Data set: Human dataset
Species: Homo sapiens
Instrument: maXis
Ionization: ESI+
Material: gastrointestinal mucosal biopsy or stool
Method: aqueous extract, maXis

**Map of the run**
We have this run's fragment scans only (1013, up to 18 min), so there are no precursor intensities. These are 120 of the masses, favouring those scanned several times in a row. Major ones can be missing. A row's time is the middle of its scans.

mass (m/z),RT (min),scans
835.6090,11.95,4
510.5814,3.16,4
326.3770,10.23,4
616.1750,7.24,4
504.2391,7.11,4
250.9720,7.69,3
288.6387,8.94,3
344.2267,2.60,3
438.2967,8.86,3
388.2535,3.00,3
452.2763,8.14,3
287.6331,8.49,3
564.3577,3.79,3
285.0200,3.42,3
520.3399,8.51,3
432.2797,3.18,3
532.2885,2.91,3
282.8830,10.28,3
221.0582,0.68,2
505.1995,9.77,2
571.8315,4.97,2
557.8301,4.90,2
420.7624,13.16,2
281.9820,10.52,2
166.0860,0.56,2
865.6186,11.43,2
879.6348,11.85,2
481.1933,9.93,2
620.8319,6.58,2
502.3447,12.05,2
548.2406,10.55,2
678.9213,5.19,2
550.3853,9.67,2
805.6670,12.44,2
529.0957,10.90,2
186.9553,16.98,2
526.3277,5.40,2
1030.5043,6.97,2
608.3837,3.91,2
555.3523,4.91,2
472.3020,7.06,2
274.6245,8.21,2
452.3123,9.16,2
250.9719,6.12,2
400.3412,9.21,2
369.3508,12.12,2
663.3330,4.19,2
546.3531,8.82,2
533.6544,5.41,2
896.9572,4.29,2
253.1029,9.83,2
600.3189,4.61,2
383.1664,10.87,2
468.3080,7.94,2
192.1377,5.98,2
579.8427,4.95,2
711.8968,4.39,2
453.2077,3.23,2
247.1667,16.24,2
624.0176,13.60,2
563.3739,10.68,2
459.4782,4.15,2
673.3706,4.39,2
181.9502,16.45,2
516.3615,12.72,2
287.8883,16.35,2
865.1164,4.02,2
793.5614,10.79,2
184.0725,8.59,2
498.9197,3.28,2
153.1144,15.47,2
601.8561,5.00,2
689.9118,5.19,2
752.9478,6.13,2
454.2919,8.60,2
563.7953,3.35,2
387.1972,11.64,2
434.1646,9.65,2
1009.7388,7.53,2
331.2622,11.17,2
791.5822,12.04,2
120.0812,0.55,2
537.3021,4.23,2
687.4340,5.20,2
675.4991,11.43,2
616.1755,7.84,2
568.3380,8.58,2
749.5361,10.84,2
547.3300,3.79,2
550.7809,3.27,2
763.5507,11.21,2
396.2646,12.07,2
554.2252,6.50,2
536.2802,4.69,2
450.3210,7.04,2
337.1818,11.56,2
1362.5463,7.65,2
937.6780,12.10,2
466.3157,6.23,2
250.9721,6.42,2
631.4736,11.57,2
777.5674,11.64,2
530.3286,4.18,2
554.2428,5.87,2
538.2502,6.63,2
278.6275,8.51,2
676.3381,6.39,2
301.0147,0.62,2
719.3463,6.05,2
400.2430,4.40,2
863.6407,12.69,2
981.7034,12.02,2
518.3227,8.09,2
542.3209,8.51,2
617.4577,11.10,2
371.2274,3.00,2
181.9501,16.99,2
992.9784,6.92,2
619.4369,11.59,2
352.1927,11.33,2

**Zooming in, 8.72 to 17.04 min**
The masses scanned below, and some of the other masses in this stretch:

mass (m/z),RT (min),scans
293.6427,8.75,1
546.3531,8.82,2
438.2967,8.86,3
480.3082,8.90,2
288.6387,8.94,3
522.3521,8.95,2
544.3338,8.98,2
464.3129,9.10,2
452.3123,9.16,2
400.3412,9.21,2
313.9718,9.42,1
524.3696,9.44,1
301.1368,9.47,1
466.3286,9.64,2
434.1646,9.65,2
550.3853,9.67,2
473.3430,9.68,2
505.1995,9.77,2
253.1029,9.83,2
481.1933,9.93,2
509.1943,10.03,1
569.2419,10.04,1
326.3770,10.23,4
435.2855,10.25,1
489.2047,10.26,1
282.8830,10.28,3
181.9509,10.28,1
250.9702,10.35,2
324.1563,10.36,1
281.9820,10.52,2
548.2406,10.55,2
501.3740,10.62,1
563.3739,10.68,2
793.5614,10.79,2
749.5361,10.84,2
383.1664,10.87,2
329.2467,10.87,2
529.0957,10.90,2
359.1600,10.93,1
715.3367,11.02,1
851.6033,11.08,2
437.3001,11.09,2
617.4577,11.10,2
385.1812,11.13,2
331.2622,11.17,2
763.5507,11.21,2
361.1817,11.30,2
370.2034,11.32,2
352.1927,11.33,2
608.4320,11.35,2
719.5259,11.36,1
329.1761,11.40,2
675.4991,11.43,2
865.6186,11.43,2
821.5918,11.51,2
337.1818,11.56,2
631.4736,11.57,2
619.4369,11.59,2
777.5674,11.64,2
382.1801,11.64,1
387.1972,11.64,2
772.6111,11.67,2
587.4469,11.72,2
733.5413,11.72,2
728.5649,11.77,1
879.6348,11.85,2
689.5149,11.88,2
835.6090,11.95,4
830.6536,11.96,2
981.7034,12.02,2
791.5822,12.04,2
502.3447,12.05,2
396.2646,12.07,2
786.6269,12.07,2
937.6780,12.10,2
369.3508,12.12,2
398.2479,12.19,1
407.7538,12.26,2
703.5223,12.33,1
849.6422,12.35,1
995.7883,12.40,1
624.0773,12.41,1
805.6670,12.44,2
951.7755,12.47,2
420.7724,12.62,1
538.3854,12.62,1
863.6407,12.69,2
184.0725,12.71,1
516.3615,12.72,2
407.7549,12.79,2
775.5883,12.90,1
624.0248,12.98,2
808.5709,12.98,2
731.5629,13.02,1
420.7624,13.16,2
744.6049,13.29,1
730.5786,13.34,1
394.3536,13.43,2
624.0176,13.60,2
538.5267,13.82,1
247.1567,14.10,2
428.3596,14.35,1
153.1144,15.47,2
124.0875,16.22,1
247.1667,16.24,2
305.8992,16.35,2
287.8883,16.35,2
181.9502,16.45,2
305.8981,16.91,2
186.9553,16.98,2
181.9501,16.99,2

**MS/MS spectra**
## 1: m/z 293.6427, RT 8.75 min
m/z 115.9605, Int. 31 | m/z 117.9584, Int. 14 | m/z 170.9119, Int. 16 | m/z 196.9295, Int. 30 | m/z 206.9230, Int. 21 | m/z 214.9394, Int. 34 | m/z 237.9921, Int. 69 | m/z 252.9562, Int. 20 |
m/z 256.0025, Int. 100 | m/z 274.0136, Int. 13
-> Formula: undetermined. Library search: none.

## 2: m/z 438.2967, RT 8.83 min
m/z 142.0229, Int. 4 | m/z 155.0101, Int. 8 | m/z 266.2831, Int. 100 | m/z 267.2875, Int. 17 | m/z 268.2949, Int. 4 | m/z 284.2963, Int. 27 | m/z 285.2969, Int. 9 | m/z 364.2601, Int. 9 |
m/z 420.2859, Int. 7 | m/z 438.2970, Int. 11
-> [M+H]+ of C21H44NO6P. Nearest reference: LPE O-16:1; the fit is partial.
Fragment ions: 155.0101 C3H8O5P+; 266.2831 C18H36N+; 284.2963 C18H38NO+; 364.2601 C18H39NO4P+ (C3H6O2 lost); 420.2859 C21H43NO5P+ (H2O lost); 438.2970 C21H45NO6P+ (precursor)

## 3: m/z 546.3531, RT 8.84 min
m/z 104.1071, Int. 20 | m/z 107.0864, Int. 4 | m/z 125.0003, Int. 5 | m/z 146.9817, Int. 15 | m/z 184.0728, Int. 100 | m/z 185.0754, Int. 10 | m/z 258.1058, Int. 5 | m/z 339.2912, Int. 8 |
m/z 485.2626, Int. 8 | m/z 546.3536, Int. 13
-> Ion C28H53NO7P+, likely [M+H]+ of C28H52NO7P; structure open. (p = 0.95).
Fragment ions: 104.1071 C5H14NO+; 107.0864 C8H11+; 125.0003 C2H6O4P+; 184.0728 C5H15NO4P+; 546.3536 C28H53NO7P+ (precursor)

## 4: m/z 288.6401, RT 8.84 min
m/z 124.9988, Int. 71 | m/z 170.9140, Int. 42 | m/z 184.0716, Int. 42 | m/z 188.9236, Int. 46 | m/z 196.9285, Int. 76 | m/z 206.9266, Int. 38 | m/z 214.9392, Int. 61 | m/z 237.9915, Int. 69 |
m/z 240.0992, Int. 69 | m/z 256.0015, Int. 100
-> Formula: undetermined. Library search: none.

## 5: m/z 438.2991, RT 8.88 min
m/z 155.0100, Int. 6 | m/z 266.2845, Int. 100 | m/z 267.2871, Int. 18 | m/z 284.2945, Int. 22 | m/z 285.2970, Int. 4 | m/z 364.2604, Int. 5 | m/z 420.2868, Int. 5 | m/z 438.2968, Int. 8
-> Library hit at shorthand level: LPE O-16:1 | C21H44NO6P | [M+H]+.
Fragment ions: 155.0100 C3H8O5P+; 266.2845 C18H36N+; 284.2945 C18H38NO+; 364.2604 C18H39NO4P+ (C3H6O2 lost); 420.2868 C21H43NO5P+ (H2O lost); 438.2968 C21H45NO6P+ (precursor)

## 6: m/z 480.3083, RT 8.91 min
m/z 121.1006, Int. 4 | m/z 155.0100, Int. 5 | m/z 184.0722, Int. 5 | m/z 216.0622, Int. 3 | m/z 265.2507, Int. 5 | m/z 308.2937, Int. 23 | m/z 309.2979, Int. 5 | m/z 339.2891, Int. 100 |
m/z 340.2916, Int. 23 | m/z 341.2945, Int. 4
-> The ion is C23H47NO7P+. (p = 1.00).
Fragment ions: 155.0100 C3H8O5P+; 184.0722 C5H15NO4P+; 265.2507 C18H33O+; 308.2937 C20H38NO+; 339.2891 C21H39O3+

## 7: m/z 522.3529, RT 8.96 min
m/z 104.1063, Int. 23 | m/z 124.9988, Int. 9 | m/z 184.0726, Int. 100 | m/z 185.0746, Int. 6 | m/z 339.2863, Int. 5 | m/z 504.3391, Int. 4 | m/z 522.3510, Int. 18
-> lysophosphatidylcholine; LPC 18:1; C26H52NO7P; [M+H]+. Double-bond position and branching are not determined.
Fragment ions: 104.1063 C5H14NO+; 124.9988 C2H6O4P+; 184.0726 C5H15NO4P+; 339.2863 C21H39O3+; 522.3510 C26H53NO7P+ (precursor)

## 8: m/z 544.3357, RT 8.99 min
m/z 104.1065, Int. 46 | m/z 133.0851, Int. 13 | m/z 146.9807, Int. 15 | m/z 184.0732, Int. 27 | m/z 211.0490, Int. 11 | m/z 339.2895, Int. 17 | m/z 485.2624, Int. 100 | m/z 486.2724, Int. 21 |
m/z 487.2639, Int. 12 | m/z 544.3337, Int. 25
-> Elutes with scan 7, and the two masses fit one molecule, C26H52NO7P, as [M+H]+ there and [M+Na]+ here. Probably LPC 18:1, C26H52NO7P, as [M+Na]+. (p = 0.73).
Fragment ions: 104.1065 C5H14NO+; 146.9807 C2H5NaO4P+; 211.0490 C8H13NaO3P+; 339.2895 C21H39O3+; 485.2624 C23H43NaO7P+ (C3H9N lost); 544.3337 C26H52NNaO7P+ (precursor)

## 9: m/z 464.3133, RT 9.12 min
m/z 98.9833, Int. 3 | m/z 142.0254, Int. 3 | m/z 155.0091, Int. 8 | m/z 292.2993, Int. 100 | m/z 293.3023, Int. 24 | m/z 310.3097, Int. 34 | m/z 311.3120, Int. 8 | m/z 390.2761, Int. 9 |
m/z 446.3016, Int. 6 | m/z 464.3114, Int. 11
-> Lipid LPE O-18:2 (C23H46NO6P, [M+H]+), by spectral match.
Fragment ions: 155.0091 C3H8O5P+; 292.2993 C20H38N+; 310.3097 C20H40NO+; 390.2761 C20H41NO4P+ (C3H6O2 lost); 446.3016 C23H45NO5P+ (H2O lost); 464.3114 C23H47NO6P+ (precursor)

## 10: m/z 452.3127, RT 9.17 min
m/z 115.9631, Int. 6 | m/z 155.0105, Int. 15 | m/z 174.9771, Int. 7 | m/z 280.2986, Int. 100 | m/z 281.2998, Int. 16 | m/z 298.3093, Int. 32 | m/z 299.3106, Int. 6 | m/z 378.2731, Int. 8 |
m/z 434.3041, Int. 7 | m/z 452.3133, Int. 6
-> A weak lead: LPE O-17:1, C22H46NO6P, [M+H]+. (p = 0.61).
Fragment ions: 155.0105 C3H8O5P+; 280.2986 C19H38N+; 298.3093 C19H40NO+; 378.2731 C19H41NO4P+ (C3H6O2 lost); 434.3041 C22H45NO5P+ (H2O lost); 452.3133 C22H47NO6P+ (precursor)

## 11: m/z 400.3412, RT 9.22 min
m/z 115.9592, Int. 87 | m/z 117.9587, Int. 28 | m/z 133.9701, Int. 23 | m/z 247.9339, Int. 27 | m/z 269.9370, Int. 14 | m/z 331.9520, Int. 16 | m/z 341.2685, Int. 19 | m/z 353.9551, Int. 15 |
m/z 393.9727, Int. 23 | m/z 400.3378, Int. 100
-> Ion formula probably C23H46NO4+. Much of the strong signal is not assigned to this ion.

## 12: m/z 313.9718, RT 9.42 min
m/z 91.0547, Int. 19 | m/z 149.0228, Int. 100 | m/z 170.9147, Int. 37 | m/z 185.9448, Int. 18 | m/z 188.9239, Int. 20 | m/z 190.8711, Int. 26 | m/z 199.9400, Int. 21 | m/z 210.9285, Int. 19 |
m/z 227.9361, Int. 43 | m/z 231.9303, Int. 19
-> Fragments with one fitting formula: 91.0547 C7H7+. Often a marker: 91.0547 (benzyl or tropylium); isomers are possible. Formula: undetermined. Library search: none.

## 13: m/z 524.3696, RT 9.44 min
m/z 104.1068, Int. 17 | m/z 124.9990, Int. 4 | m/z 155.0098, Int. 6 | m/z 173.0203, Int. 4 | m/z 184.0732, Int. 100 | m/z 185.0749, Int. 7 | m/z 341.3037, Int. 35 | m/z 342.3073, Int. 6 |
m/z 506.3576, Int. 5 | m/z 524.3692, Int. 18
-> [M+H]+ of LPC 18:0, C26H54NO7P (rule-based lipid annotation).
Fragment ions: 104.1068 C5H14NO+; 124.9990 C2H6O4P+; 155.0098 C3H8O5P+; 173.0203 C3H10O6P+; 184.0732 C5H15NO4P+; 341.3037 C21H41O3+; 506.3576 C26H53NO6P+ (H2O lost); 524.3692 C26H55NO7P+ (precursor)

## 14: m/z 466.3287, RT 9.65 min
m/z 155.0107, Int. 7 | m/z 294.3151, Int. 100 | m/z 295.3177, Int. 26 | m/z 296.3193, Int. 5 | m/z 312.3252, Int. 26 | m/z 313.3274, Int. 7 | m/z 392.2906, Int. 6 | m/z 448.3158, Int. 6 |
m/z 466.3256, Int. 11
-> Ion C23H49NO6P+, likely [M+H]+ of C23H48NO6P; structure open. (p = 0.98).
Fragment ions: 155.0107 C3H8O5P+; 294.3151 C20H40N+; 312.3252 C20H42NO+; 392.2906 C20H43NO4P+ (C3H6O2 lost); 448.3158 C23H47NO5P+ (H2O lost); 466.3256 C23H49NO6P+ (precursor)
Candidates for C23H48NO6P [M+H]+, with the chance of each: 9% CCCCCCCCC=CCCCCCCCCNCCOP(=O)(O)OCC(O)CO (in silico); 91% not listed

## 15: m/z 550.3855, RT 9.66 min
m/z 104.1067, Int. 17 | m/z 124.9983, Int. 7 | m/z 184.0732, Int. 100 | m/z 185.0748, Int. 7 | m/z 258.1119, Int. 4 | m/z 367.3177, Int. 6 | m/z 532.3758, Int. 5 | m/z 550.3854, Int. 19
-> LPC 20:1, C28H56NO7P, [M+H]+; lysophosphatidylcholine by its class-specific fragments. Double-bond position and branching are not determined.
Fragment ions: 104.1067 C5H14NO+; 124.9983 C2H6O4P+; 184.0732 C5H15NO4P+; 367.3177 C23H43O3+; 532.3758 C28H55NO6P+ (H2O lost); 550.3854 C28H57NO7P+ (precursor)

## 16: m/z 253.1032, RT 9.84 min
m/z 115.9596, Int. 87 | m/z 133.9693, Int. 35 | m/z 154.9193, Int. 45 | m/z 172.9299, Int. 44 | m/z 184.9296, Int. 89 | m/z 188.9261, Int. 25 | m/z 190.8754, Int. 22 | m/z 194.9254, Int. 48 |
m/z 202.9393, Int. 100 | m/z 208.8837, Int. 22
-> Formula: undetermined. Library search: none.

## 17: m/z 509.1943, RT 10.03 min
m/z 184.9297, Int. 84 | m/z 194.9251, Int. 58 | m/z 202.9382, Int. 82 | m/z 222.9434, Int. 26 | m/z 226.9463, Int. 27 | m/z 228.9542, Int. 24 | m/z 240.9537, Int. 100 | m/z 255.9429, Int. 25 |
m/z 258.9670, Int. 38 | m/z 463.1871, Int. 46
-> Mass differences fit CH2O2 to 463.1871. Formula: undetermined. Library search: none.

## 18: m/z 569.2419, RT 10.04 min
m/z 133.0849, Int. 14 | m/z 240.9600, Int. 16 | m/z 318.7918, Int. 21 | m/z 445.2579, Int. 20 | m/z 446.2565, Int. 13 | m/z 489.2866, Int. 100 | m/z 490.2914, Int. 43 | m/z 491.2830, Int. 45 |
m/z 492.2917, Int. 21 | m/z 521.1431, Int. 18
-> Mass differences fit SO3 to 489.2866. Formula: undetermined. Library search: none.

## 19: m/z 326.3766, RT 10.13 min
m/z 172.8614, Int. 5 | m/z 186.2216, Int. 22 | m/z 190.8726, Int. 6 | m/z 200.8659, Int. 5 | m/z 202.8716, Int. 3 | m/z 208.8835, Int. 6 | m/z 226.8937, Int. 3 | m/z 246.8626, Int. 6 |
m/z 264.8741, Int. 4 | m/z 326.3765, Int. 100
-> Tentatively Didecyl-dimethylammonium, CCCCCCCCCC[N+](C)(C)CCCCCCCCCC or a related isomer (C22H48N, [M]+).

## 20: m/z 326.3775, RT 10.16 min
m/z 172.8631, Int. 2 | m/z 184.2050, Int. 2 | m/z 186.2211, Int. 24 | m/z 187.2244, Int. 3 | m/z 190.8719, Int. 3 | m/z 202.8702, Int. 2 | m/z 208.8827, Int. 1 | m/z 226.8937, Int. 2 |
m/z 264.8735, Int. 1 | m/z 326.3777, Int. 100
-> [M]+ of C22H48N; probably Didecyl-dimethylammonium, CCCCCCCCCC[N+](C)(C)CCCCCCCCCC or a near isomer. (p = 0.82).
Fragment ions: 184.2050 C12H26N+; 186.2211 C12H28N+; 326.3777 C22H48N+ (precursor)
Candidates for C22H48N [M]+, with the chance of each: 34% Didecyl-dimethylammonium, CCCCCCCCCC[N+](C)(C)CCCCCCCCCC; 66% not listed

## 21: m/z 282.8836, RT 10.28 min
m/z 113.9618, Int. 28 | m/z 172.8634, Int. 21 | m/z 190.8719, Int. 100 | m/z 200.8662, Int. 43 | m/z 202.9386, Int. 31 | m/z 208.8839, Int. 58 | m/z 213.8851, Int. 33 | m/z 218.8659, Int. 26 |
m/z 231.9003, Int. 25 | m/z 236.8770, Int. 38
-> Reads as inorganic or metal-containing ion. (p = 0.80)

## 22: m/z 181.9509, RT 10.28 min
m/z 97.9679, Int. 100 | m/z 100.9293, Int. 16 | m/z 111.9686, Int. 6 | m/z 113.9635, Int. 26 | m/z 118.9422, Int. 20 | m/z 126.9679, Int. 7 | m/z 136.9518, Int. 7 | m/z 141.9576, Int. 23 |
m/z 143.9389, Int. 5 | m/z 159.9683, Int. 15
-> Reads as inorganic or metal-containing ion. (p = 0.80)

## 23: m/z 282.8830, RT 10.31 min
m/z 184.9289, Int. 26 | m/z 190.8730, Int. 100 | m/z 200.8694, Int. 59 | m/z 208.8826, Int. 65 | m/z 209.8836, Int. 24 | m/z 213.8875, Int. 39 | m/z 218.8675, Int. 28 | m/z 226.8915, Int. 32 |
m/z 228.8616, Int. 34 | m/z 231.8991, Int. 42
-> Reads as inorganic or metal-containing ion. (p = 0.80)

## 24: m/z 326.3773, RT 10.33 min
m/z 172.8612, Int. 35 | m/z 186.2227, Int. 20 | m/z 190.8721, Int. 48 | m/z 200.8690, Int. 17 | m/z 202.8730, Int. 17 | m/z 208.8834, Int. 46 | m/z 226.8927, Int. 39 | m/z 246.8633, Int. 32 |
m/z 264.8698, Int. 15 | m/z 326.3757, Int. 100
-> Ion formula probably C22H48N+. Much of the strong signal is not assigned to this ion.

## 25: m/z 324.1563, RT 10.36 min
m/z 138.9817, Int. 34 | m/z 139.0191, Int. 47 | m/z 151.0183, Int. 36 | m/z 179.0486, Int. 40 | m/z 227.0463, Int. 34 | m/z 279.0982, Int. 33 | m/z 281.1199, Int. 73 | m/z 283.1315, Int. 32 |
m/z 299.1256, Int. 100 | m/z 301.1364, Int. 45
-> Mass differences fit C2H7N to 279.0982. Formula: undetermined. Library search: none.

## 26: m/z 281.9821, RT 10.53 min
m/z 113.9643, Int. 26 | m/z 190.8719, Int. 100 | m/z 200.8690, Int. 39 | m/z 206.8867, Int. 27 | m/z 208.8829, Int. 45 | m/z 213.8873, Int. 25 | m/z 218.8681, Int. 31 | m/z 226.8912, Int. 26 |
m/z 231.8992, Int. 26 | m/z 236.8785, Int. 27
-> Reads as inorganic or metal-containing ion. (p = 0.80)

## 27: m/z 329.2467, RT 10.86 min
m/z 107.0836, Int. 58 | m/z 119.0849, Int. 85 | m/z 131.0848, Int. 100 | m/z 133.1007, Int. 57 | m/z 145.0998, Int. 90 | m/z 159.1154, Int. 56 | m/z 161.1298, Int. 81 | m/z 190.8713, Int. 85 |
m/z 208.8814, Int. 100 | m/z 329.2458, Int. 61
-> The ion is C22H33O2+. (p = 0.99).
Fragment ions: 119.0849 C9H11+; 131.0848 C10H11+; 133.1007 C10H13+; 145.0998 C11H13+; 159.1154 C12H15+; 329.2458 C22H33O2+ (precursor)

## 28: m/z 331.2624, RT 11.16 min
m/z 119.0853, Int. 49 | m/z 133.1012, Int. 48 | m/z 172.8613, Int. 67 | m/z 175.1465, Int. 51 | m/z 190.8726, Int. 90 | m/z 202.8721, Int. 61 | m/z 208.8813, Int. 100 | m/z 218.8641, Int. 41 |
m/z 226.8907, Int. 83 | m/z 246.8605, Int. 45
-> The ion is C22H35O2+. Much of the strong signal is not assigned to this ion.

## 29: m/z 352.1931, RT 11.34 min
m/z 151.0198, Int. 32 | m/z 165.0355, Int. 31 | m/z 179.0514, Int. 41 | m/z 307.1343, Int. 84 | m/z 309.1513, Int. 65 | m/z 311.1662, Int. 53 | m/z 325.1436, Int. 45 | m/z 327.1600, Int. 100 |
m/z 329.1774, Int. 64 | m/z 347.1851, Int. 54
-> Mass differences fit C2H7N to 307.1343. Formula: undetermined. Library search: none.

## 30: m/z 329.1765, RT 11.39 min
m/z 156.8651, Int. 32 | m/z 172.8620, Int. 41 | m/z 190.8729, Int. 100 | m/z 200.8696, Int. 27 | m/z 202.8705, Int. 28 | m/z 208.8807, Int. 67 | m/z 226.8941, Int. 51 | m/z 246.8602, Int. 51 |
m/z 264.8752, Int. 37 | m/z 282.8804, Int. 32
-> Formula: undetermined. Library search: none.

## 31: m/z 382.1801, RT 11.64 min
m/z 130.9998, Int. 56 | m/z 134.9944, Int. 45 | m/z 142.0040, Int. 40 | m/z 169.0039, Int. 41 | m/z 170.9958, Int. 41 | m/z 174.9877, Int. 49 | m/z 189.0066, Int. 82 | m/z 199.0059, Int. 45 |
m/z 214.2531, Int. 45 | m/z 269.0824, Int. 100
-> Formula: undetermined. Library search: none.

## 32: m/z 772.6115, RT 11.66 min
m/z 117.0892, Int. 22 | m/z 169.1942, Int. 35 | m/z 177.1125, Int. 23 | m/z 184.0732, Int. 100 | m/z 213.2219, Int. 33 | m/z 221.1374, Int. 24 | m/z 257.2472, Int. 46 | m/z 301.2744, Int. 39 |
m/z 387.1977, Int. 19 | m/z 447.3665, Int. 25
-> Fragments with one fitting formula: 169.1942 C12H25+. Formula: undetermined. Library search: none.

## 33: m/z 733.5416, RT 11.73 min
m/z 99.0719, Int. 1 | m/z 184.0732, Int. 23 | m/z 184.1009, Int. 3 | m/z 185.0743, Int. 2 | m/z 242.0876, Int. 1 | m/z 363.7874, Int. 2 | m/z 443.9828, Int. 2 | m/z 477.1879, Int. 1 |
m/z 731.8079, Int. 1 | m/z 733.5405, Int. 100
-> Ion formula probably C39H78N2O8P+.
Fragment ions: 184.0732 C5H15NO4P+; 733.5405 C39H78N2O8P+ (precursor)

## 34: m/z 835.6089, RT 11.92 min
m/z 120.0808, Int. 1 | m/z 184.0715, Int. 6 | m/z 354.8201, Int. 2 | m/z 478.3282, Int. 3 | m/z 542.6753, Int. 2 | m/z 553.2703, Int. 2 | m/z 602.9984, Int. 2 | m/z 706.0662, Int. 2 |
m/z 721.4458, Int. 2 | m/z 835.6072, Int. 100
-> Fragments with one fitting formula: 120.0808 C8H10N+. Often a marker: 120.0808 (phenylalanine immonium); isomers are possible. Formula: undetermined. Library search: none.

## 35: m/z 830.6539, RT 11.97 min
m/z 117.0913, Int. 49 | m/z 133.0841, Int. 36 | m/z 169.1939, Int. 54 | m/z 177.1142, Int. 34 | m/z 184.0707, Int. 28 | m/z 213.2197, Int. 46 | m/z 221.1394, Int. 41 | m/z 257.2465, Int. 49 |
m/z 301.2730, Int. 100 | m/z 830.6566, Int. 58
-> Fragments with one fitting formula: 169.1939 C12H25+, 117.0913 C6H13O2+. Formula: undetermined. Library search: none.

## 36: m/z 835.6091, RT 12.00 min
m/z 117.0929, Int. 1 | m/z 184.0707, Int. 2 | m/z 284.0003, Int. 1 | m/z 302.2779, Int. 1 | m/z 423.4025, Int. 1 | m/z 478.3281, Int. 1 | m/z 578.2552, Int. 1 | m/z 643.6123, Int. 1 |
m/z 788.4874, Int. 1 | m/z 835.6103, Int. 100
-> Ion formula probably C48H85NO8P+. The selected precursor is its M+1 isotope peak.

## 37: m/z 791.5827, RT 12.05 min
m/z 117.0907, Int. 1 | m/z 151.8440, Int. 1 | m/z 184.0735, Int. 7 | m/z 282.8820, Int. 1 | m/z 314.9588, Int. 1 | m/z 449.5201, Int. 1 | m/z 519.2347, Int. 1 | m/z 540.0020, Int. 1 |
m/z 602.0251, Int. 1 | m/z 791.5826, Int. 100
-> Ion formula probably C46H81NO7P+. The selected precursor is its M+1 isotope peak.

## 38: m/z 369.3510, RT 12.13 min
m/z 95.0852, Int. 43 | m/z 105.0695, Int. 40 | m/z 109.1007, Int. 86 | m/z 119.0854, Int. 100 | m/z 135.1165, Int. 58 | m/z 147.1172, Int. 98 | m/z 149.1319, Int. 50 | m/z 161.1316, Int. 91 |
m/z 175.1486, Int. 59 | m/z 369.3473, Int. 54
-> The ion is C27H45+. (p = 1.00).
Fragment ions: 95.0852 C7H11+; 105.0695 C8H9+; 109.1007 C8H13+; 119.0854 C9H11+; 135.1165 C10H15+; 147.1172 C11H15+; 149.1319 C11H17+; 161.1316 C12H17+; 175.1486 C13H19+; 369.3473 C27H45+ (precursor)

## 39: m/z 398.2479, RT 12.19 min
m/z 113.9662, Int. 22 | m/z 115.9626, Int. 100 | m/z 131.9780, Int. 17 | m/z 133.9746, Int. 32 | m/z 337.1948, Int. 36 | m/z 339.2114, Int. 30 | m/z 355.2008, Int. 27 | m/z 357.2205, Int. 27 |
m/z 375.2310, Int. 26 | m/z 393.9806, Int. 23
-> Formula: undetermined. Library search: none.

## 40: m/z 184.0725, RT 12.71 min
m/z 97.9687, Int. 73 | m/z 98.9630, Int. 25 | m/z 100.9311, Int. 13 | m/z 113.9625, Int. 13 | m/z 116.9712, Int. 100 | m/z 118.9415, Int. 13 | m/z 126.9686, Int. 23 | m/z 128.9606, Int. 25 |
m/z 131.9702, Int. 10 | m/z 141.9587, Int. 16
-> Ion formula probably C5H15NO4P+. Possibly formed in the source. Much of the strong signal is not assigned to this ion.

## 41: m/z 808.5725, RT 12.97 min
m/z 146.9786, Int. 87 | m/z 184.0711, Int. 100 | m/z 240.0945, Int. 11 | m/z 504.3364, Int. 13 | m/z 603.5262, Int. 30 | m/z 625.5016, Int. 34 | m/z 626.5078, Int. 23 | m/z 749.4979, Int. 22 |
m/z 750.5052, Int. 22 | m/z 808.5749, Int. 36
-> Ion C42H83NO11P+, likely [M+H]+ of C42H82NO11P; structure open. This scan alone may not settle the call. (p = 0.74).
Fragment ions: 146.9786 C3HNO6+•; 625.5016 C37H69O7+; 749.4979 C39H74O11P+ (C3H9N lost); 808.5749 C42H83NO11P+ (precursor)
Candidates for C42H82NO11P [M+H]+, with the chance of each: 29% CCCCCCCCCCCCCCCC(=O)OCC(COP(=O)([O-])OCC[N+](C)(C)C)OC(=O)CCCCCCCC1OOC(CCCCCCCC)O1; 71% not listed

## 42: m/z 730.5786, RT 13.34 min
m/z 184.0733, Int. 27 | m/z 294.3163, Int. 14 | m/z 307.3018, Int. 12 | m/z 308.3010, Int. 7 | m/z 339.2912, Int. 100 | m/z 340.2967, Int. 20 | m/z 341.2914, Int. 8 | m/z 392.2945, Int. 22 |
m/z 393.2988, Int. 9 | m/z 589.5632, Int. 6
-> The ion is C41H81NO7P+. (p = 0.99). Class: Glycerophospholipids.
Fragment ions: 184.0733 C5H15NO4P+; 294.3163 C20H40N+; 339.2912 C24H37N+•; 392.2945 C27H38NO+; 589.5632 C36H78O3P+

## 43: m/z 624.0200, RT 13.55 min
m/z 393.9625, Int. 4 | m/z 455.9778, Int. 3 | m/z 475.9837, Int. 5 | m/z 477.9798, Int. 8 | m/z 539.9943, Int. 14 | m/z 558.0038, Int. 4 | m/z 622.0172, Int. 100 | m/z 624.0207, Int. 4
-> Reads as inorganic or metal-containing ion. (p = 0.80)

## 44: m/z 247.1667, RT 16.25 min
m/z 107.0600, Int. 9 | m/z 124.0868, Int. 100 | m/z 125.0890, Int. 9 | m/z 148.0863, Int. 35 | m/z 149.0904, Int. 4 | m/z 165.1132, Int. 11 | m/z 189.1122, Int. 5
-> Ion formula probably C12H19N6+. (p = 0.74).
Fragment ions: 107.0600 C6H7N2+; 124.0868 C6H10N3+; 148.0863 C8H10N3+ (C4H9N3 lost); 165.1132 C8H13N4+ (C4H6N2 lost); 189.1122 C10H13N4+ (C2H6N2 lost)

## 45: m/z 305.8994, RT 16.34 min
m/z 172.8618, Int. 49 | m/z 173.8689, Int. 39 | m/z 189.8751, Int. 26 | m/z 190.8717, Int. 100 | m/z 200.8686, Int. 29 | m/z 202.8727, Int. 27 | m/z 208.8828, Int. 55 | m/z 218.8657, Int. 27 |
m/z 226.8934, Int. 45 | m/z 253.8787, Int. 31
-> Reads as inorganic or metal-containing ion. This scan alone may not settle the call. (p = 0.78)

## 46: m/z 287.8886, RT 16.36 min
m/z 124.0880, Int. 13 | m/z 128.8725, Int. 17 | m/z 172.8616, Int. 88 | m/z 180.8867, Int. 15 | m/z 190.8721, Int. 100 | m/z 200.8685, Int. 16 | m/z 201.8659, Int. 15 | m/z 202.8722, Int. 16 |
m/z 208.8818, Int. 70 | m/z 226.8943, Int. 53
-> Reads as inorganic or metal-containing ion. (p = 0.80)

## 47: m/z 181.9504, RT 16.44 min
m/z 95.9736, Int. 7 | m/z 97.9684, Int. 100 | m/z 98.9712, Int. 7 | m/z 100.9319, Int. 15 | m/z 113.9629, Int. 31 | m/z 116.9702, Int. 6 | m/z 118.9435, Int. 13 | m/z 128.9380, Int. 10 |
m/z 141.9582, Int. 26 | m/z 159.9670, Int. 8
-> Reads as inorganic or metal-containing ion. (p = 0.80)

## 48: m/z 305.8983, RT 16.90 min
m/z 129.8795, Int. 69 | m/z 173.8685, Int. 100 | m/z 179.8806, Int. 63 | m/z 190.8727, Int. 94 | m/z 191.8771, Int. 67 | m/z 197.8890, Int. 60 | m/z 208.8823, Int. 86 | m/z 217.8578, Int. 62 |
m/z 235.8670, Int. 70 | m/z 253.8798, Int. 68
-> Reads as inorganic or metal-containing ion. (p = 0.80)

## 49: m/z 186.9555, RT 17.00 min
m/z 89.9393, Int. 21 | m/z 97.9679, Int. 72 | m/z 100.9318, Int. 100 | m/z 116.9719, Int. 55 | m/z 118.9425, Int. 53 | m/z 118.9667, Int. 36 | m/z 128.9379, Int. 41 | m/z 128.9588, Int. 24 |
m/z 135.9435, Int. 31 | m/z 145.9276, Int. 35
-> Reads as inorganic or metal-containing ion. This scan alone may not settle the call. (p = 0.78)

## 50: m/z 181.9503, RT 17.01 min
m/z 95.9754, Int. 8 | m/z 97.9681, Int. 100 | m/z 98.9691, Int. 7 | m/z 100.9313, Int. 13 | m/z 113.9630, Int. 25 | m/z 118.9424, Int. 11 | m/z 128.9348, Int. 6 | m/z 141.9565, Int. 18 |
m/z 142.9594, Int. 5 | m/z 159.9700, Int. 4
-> Reads as inorganic or metal-containing ion. (p = 0.80)

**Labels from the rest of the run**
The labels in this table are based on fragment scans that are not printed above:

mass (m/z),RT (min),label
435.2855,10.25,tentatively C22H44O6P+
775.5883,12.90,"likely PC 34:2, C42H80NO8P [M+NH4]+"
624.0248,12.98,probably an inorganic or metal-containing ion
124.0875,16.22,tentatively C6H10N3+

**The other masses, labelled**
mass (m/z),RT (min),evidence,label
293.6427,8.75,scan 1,not assigned
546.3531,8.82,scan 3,probably C28H52NO7P [M+H]+
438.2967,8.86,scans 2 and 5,"putatively LPE O-16:1, C21H44NO6P [M+H]+"
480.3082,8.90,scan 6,C23H47NO7P+
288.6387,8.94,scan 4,not assigned
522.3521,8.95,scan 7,"LPC 18:1, C26H52NO7P [M+H]+"
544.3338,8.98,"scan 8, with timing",probably [M+Na]+ of the molecule that gives 522.3521 (LPC 18:1)
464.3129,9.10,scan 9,"putatively LPE O-18:2, C23H46NO6P [M+H]+"
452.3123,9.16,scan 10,"tentatively LPE O-17:1, C22H46NO6P [M+H]+"
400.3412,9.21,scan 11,tentatively C23H46NO4+ (the spectrum may be mixed)
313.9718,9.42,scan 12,not assigned
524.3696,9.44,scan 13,"LPC 18:0, C26H54NO7P [M+H]+"
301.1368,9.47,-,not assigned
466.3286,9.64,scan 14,probably C23H48NO6P [M+H]+
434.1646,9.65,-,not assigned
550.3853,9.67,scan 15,"LPC 20:1, C28H56NO7P [M+H]+"
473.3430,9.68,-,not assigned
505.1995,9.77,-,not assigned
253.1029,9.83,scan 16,not assigned
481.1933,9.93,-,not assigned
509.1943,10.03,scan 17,not assigned
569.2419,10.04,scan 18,not assigned
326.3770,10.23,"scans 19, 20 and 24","likely Didecyl-dimethylammonium or an isomer, C22H48N [M]+, usually a lab contaminant"
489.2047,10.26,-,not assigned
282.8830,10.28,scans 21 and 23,probably an inorganic or metal-containing ion
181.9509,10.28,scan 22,probably an inorganic or metal-containing ion
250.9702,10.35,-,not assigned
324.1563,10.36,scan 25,not assigned
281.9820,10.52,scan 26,probably an inorganic or metal-containing ion
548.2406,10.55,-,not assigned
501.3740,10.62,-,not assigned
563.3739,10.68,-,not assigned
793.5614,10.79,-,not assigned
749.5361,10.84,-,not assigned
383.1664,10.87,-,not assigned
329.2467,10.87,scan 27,C22H33O2+
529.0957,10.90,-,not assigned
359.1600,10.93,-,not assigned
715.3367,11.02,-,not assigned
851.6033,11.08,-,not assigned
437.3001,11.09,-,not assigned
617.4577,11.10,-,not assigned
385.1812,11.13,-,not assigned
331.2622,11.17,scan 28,probably C22H35O2+ (the spectrum may be mixed)
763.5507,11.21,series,"likely an ethoxylated polymer, in a series with steps of C2H4O"
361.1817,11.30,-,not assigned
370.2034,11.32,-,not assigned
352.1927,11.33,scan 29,not assigned
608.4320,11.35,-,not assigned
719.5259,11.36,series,"likely an ethoxylated polymer, in a series with steps of C2H4O"
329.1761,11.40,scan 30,not assigned
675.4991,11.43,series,"likely an ethoxylated polymer, in a series with steps of C2H4O"
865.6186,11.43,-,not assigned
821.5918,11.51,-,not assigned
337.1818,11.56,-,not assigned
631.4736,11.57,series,"likely an ethoxylated polymer, in a series with steps of C2H4O"
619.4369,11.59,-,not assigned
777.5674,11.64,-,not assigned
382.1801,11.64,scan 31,not assigned
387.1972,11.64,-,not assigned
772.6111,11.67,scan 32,not assigned
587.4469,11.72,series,"likely an ethoxylated polymer, in a series with steps of C2H4O"
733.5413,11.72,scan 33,tentatively C39H78N2O8P+
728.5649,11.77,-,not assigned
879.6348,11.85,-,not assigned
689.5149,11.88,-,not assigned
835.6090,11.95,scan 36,perhaps an isotope peak of C48H85NO8P+
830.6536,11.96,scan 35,not assigned
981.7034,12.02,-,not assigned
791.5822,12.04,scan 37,perhaps an isotope peak of C46H81NO7P+
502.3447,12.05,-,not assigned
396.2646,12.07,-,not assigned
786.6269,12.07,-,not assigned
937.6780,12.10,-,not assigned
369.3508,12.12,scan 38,C27H45+
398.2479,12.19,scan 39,not assigned
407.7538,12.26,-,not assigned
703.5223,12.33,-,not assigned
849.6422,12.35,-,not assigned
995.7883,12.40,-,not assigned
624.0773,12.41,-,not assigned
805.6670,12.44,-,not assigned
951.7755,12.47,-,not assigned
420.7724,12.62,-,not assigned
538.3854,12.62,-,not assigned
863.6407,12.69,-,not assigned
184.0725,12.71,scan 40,tentatively C5H15NO4P+ (the spectrum may be mixed)
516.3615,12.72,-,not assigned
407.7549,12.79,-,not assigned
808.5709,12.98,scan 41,probably C42H82NO11P [M+H]+
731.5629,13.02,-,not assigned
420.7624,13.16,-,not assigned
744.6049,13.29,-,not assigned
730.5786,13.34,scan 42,C41H81NO7P+
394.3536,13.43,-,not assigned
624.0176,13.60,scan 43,probably an inorganic or metal-containing ion
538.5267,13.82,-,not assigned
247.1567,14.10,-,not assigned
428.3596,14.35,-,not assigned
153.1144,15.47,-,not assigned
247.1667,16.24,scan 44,tentatively C12H19N6+
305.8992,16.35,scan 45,probably an inorganic or metal-containing ion
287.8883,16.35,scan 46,probably an inorganic or metal-containing ion
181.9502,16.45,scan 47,probably an inorganic or metal-containing ion
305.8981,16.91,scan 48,probably an inorganic or metal-containing ion
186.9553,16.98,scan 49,probably an inorganic or metal-containing ion
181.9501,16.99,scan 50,probably an inorganic or metal-containing ion

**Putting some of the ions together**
- At 8.95 min, 2 masses probably come from one molecule, LPC 18:1 (C26H52NO7P): 522.3521 [M+H]+ and 544.3338 [M+Na]+.